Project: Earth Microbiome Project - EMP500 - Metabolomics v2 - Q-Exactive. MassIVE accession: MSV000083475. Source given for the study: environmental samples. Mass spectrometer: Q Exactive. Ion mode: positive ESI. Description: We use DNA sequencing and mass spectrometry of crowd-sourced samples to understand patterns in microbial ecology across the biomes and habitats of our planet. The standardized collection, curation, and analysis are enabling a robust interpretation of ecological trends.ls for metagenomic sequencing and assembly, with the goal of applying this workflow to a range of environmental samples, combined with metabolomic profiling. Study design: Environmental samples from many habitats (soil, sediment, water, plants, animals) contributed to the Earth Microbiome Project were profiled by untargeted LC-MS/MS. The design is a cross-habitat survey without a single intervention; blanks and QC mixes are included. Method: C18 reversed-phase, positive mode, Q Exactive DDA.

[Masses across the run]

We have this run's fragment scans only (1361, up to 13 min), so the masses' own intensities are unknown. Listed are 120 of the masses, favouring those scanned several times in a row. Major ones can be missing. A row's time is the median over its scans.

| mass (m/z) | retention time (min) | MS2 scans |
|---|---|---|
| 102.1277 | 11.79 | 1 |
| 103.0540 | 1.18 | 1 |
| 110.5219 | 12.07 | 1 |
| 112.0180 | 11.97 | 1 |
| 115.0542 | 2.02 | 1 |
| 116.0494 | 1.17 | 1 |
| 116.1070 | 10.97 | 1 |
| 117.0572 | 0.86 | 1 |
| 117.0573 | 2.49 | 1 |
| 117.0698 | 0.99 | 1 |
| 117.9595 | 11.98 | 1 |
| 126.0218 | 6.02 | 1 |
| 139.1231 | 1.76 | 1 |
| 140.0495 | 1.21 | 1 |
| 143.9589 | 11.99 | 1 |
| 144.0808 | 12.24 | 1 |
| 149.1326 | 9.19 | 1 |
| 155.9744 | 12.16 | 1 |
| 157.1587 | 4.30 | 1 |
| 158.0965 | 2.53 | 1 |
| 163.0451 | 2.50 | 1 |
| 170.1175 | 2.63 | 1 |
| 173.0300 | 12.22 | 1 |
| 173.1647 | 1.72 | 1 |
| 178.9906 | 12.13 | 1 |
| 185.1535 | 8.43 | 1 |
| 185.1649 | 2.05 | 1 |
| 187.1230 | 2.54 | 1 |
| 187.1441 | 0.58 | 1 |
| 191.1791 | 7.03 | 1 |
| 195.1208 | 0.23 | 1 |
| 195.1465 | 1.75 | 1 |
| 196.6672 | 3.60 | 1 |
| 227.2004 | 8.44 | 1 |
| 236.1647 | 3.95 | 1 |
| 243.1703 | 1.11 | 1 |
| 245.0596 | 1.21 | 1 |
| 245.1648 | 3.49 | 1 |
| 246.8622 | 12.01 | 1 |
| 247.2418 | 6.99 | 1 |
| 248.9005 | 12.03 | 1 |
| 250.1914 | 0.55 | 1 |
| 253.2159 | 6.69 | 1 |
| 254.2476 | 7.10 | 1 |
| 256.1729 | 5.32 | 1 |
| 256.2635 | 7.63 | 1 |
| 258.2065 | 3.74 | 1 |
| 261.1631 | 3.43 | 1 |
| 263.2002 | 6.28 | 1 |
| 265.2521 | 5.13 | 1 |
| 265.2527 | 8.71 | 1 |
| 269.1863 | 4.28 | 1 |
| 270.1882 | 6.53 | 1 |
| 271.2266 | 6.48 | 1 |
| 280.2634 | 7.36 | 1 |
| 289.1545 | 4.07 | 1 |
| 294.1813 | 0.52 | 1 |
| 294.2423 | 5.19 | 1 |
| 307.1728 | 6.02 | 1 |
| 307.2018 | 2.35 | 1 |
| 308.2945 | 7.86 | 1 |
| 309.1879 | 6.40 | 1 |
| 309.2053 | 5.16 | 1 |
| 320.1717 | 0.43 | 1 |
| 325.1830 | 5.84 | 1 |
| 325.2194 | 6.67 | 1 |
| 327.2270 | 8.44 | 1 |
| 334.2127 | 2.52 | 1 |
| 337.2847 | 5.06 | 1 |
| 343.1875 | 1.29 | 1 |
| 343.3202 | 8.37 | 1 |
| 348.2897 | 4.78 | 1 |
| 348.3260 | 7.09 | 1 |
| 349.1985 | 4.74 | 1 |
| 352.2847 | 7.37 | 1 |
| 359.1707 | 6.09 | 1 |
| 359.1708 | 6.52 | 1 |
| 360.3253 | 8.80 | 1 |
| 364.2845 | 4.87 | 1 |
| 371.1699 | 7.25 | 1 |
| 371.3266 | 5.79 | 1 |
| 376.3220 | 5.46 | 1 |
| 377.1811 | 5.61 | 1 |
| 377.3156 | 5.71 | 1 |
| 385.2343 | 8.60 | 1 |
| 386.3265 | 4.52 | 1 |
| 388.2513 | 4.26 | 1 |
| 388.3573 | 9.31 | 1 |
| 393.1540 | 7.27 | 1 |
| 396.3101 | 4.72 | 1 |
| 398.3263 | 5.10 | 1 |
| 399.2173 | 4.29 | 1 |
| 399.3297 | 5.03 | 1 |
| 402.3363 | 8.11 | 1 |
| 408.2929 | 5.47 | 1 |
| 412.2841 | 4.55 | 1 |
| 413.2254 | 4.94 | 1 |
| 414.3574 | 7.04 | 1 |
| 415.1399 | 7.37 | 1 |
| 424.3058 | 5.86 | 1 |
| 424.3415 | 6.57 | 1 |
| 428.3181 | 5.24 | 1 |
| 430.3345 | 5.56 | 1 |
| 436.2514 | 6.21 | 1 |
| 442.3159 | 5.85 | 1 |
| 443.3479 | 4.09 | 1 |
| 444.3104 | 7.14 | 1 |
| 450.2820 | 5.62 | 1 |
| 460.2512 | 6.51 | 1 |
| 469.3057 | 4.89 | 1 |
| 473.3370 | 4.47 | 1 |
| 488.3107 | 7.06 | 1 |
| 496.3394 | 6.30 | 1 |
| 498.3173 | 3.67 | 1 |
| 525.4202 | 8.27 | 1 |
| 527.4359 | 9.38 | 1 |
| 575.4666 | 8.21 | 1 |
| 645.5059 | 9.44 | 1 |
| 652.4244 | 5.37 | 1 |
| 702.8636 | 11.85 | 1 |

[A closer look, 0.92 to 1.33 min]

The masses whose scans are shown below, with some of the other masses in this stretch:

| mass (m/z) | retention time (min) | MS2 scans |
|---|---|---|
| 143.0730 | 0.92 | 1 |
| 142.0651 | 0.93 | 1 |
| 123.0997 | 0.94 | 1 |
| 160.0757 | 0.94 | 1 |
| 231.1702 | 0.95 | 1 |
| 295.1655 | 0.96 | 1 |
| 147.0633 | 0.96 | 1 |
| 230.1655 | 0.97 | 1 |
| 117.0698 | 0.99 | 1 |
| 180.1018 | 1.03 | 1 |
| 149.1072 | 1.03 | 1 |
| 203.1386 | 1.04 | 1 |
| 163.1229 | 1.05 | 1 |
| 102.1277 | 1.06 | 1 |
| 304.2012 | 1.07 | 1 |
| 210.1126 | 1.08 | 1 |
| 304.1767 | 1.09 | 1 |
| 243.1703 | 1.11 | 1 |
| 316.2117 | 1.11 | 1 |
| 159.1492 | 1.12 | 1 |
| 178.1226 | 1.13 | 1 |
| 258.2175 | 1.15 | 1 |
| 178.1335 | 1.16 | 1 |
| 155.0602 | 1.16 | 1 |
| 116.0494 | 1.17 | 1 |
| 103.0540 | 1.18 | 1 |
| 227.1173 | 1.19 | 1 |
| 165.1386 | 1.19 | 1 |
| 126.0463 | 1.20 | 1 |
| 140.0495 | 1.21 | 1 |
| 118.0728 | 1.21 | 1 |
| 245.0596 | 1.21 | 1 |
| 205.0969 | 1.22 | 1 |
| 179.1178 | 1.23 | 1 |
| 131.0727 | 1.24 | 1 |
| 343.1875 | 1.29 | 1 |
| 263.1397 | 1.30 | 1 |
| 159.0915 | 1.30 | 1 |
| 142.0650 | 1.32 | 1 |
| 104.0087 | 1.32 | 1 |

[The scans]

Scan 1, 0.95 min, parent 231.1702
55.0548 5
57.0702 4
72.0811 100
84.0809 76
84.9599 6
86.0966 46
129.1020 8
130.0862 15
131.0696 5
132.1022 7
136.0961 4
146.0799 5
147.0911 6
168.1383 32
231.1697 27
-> Ion formula C11H23N2O3+; adduct and structure open. Class: Carboxylic acids and derivatives.
Assigned peaks: 231.1697 C11H23N2O3+ (precursor) | 168.1383 C10H18NO+ | 147.0911 C9H11N2+ | 136.0961 C5H14NO3+ | 132.1022 C6H14NO2+ | 131.0696 C6H11O3+ | 130.0862 C6H12NO2+ | 129.1020 C6H13N2O+ | 86.0966 C5H12N+ | 84.0809 C5H10N+ | 72.0811 C4H10N+ | 57.0702 C4H9+ | 55.0548 C4H7+

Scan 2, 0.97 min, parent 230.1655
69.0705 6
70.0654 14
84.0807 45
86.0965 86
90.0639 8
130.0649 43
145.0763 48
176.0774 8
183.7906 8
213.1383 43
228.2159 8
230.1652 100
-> C14H20N3+; most likely C14H19N3 as [M+H]+. No structure assigned.
Assigned peaks: 230.1652 C14H20N3+ (precursor) | 213.1383 C14H17N2+ | 145.0763 C9H9N2+ | 130.0649 C9H8N+ | 86.0965 C5H12N+ | 84.0807 C5H10N+ | 70.0654 C4H8N+ | 69.0705 C5H9+

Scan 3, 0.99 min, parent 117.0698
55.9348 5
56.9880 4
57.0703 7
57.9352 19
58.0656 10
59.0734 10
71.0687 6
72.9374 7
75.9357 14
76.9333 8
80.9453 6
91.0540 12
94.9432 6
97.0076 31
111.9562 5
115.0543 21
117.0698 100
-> Tentative composition C9H9+. May be an in-source fragment.

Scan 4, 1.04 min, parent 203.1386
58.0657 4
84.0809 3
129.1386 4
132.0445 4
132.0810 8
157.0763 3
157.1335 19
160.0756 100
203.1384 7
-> Tentative composition C9H19N2O3+. A better scan would help confirm this.

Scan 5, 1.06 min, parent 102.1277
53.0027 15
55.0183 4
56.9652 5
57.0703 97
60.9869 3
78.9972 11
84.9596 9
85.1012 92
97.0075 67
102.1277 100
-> Ion formula C6H16N+; adduct and structure open.
Assigned peaks: 102.1277 C6H16N+ (precursor) | 85.1012 C6H13+ | 57.0703 C4H9+

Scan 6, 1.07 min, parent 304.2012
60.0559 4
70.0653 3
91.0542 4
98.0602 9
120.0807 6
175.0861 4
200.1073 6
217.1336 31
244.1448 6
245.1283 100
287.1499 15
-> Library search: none. Tentative formulas, best first: C17H26N3O2+, score 0.26. Mass differences fit C3H9N to 245.1283. Small ions: 120.0807 C8H10N+, 98.0602 C5H8NO+.

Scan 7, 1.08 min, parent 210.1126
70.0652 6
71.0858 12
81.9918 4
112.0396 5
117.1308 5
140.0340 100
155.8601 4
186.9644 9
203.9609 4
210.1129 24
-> C11H16NO3+; most likely C11H15NO3 as [M+H]+. No structure assigned.
Assigned peaks: 210.1129 C11H16NO3+ (precursor) | 140.0340 C6H6NO3+ | 112.0396 C5H6NO2+ | 81.9918 C3NO2+ | 71.0858 C5H11+ | 70.0652 C4H8N+
Possible structures for C11H15NO3 [M+H]+ (probability): CC(C)CCOC(=O)c1cccnc1O (in silico): 13% | none of these: 87%

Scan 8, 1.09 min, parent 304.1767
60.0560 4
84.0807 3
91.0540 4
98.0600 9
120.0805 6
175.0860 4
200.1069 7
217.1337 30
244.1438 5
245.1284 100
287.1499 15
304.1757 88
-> Likely N=C(N)NCCCC1NC(=O)C(Cc2ccccc2)NC1=O or a close isomer (C15H21N5O2, [M+H]+).
Assigned peaks: 304.1757 C15H22N5O2+ (precursor) | 287.1499 C15H19N4O2+ | 245.1284 C14H17N2O2+ | 244.1438 C14H18N3O+ | 217.1337 C13H17N2O+ | 200.1069 C13H14NO+ | 120.0805 C8H10N+ | 98.0600 C5H8NO+ | 91.0540 C7H7+

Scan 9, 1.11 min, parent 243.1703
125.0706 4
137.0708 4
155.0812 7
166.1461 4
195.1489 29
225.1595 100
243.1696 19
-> Ion formula C12H23N2O3+; adduct and structure open.
Assigned peaks: 243.1696 C12H23N2O3+ (precursor) | 225.1595 C12H21N2O2+ | 195.1489 C11H19N2O+ | 155.0812 C7H11N2O2+

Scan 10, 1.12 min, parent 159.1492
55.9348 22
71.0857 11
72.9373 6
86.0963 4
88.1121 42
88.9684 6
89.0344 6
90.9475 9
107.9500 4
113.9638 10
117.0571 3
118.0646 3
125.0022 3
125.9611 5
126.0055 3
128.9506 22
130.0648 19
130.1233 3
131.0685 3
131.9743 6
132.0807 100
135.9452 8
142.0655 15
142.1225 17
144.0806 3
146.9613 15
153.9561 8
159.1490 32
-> C8H19N2O+; most likely C8H18N2O as [M+H]+. No structure assigned.

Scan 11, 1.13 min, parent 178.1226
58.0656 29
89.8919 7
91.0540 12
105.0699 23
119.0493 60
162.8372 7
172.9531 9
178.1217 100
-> Ion formula C11H16NO+; adduct and structure open.
Assigned peaks: 178.1217 C11H16NO+ (precursor) | 119.0493 C8H7O+ | 105.0699 C8H9+ | 91.0540 C7H7+ | 58.0656 C3H8N+
Possible structures for C11H16NO [M]+ (probability): (3-formylphenyl)methyl-trimethylazanium, C[N+](C)(C)Cc1cccc(C=O)c1: 34% | (2-formylphenyl)methyl-trimethylazanium, C[N+](C)(C)Cc1ccccc1C=O: 27% | trimethyl(phenacyl)azanium, C[N+](C)(C)CC(=O)c1ccccc1: 16% | (4-formylphenyl)methyl-trimethylazanium, C[N+](C)(C)Cc1ccc(C=O)cc1: 4% | none of these: 19%

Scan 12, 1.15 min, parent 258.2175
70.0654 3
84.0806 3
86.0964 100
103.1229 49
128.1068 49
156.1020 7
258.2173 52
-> C13H28N3O2+; most likely C13H27N3O2 as [M+H]+. No structure assigned.
Assigned peaks: 258.2173 C13H28N3O2+ (precursor) | 156.1020 C8H14NO2+ | 128.1068 C7H14NO+ | 103.1229 C5H15N2+ | 86.0964 C5H12N+
Possible structures for C13H27N3O2 [M+H]+ (probability): CC(=O)NC(CC(C)C)C(=O)NCCCCCN (in silico): 10% | CCC(C)C(NC(C)=O)C(=O)NCCCCCN (in silico): 8% | none of these: 82%

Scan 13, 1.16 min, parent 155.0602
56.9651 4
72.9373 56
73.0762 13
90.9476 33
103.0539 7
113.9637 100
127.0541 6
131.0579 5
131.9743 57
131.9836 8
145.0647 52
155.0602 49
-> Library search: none. Formula: undetermined. Small ions: 127.0541 C10H7+, 73.0762 C3H9N2+.

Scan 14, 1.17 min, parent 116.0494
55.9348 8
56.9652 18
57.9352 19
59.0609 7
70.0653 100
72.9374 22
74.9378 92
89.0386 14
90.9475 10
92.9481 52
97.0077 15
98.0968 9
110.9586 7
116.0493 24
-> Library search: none. Formula: undetermined. Mass differences fit HCN to 89.0386. Small ions: 89.0386 C7H5+.

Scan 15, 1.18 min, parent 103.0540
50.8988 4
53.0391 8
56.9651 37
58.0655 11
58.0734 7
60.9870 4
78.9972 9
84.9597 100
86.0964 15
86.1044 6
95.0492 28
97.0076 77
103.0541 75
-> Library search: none. Formula: undetermined. Small ions: 53.0391 C4H5+.

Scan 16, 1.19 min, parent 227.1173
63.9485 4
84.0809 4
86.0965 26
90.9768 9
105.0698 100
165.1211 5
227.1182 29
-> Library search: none. Tentative formulas, best first: C14H15N2O+, score 0.40. Small ions: 105.0698 C8H9+, 86.0965 C5H12N+. Often a marker: 86.0965 (leucine or isoleucine immonium); isomers are possible.

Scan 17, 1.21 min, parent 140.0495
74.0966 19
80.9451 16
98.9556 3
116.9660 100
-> Tentative composition C10H6N+. This ion alone may not settle the call. Much of the strong signal is not assigned to this ion.

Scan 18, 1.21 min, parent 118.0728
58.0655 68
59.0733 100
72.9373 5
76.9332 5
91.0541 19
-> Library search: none. Formula: undetermined. Small ions: 58.0655 C3H8N+.

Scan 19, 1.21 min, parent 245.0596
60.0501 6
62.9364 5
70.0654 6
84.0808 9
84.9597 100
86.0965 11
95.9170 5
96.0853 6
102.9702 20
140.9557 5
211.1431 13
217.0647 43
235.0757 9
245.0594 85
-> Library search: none. Formula: undetermined. Mass differences fit CO to 217.0647. Small ions: 86.0965 C5H12N+, 84.0808 C5H10N+, 70.0654 C4H8N+.

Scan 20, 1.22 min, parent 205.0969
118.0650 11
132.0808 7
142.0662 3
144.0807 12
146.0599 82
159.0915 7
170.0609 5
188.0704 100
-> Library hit: Tryptophan; C11H12N2O2; [M+H]+; NC(Cc1c[nH]c2ccccc12)C(=O)O. The spectrum does not separate it from O=C(O)CNCc1c[nH]c2ccccc12.
Assigned peaks: 188.0704 C11H10NO2+ | 170.0609 C11H8NO+ | 159.0915 C10H11N2+ | 146.0599 C9H8NO+ | 144.0807 C10H10N+ | 132.0808 C9H10N+ | 118.0650 C8H8N+

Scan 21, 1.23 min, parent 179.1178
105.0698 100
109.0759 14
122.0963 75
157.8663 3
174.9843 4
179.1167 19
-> Ion formula C10H15N2O+; adduct and structure open.
Assigned peaks: 179.1167 C10H15N2O+ (precursor) | 122.0963 C8H12N+ | 109.0759 C6H9N2+ | 105.0698 C8H9+

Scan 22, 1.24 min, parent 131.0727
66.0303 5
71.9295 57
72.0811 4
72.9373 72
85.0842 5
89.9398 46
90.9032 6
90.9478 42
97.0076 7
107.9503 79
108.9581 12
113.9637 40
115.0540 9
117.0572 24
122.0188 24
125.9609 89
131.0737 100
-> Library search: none. Formula: undetermined. Small ions: 115.0540 C9H7+.

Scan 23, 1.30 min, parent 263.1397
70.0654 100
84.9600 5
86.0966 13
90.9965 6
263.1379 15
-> [M+H]+ of C14H18N2O3; a weak lead is Prolylyphenylalanine, O=C(O)C(Cc1ccccc1)NC(=O)C1CCCN1 or something close to it. A better scan would help confirm this.
Assigned peaks: 263.1379 C14H19N2O3+ (precursor) | 86.0966 C5H12N+ | 70.0654 C4H8N+

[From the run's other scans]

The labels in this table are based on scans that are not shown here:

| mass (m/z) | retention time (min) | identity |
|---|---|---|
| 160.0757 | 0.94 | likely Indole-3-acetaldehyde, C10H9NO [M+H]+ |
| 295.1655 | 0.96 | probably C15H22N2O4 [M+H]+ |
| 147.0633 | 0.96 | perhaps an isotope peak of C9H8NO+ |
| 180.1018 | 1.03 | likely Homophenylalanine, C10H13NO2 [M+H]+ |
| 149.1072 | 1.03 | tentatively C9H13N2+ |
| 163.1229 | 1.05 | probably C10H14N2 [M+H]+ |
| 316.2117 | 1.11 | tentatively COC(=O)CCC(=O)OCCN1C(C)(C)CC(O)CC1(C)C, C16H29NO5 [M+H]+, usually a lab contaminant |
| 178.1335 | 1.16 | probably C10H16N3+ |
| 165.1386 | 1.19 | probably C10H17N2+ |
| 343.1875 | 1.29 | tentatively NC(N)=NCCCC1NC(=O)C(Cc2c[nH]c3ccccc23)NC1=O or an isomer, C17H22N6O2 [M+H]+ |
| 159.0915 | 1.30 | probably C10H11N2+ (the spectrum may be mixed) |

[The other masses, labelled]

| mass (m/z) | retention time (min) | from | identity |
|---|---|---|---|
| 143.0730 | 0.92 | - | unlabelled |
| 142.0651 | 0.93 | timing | probably [M+H-H2O]+ of the molecule that gives 160.0757 (likely Indole-3-acetaldehyde) |
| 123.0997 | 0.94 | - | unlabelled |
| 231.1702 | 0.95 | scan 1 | C11H23N2O3+ |
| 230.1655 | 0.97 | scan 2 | probably C14H19N3 [M+H]+ |
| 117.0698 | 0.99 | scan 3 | tentatively C9H9+ |
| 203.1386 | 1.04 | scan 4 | tentatively C9H19N2O3+ |
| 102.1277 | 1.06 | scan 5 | C6H16N+ |
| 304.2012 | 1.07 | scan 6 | unlabelled |
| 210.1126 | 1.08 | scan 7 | probably C11H15NO3 [M+H]+ |
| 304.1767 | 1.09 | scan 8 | likely N=C(N)NCCCC1NC(=O)C(Cc2ccccc2)NC1=O or an isomer, C15H21N5O2 [M+H]+ |
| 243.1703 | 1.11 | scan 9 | C12H23N2O3+ |
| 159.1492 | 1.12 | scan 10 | probably C8H18N2O [M+H]+ |
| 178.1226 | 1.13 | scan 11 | C11H16NO+ |
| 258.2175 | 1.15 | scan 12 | probably C13H27N3O2 [M+H]+ |
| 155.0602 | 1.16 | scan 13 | unlabelled |
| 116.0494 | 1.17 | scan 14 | unlabelled |
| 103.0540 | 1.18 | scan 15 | unlabelled |
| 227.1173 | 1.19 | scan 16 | unlabelled |
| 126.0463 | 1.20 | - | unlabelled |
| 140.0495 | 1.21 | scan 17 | tentatively C10H6N+ (the spectrum may be mixed) |
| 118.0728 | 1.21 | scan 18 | unlabelled |
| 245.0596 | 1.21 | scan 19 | unlabelled |
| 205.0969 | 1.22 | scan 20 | putatively Tryptophan or an isomer, C11H12N2O2 [M+H]+ |
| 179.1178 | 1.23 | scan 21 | C10H15N2O+ |
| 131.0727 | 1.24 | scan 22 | unlabelled |
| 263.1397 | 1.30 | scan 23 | tentatively Prolylyphenylalanine or an isomer, C14H18N2O3 [M+H]+ |
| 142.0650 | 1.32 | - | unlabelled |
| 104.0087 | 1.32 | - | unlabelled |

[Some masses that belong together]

- At 0.94 min, 2 masses probably come from one molecule, likely Indole-3-acetaldehyde (C10H9NO): 160.0757 [M+H]+ and 142.0651 [M+H-H2O]+.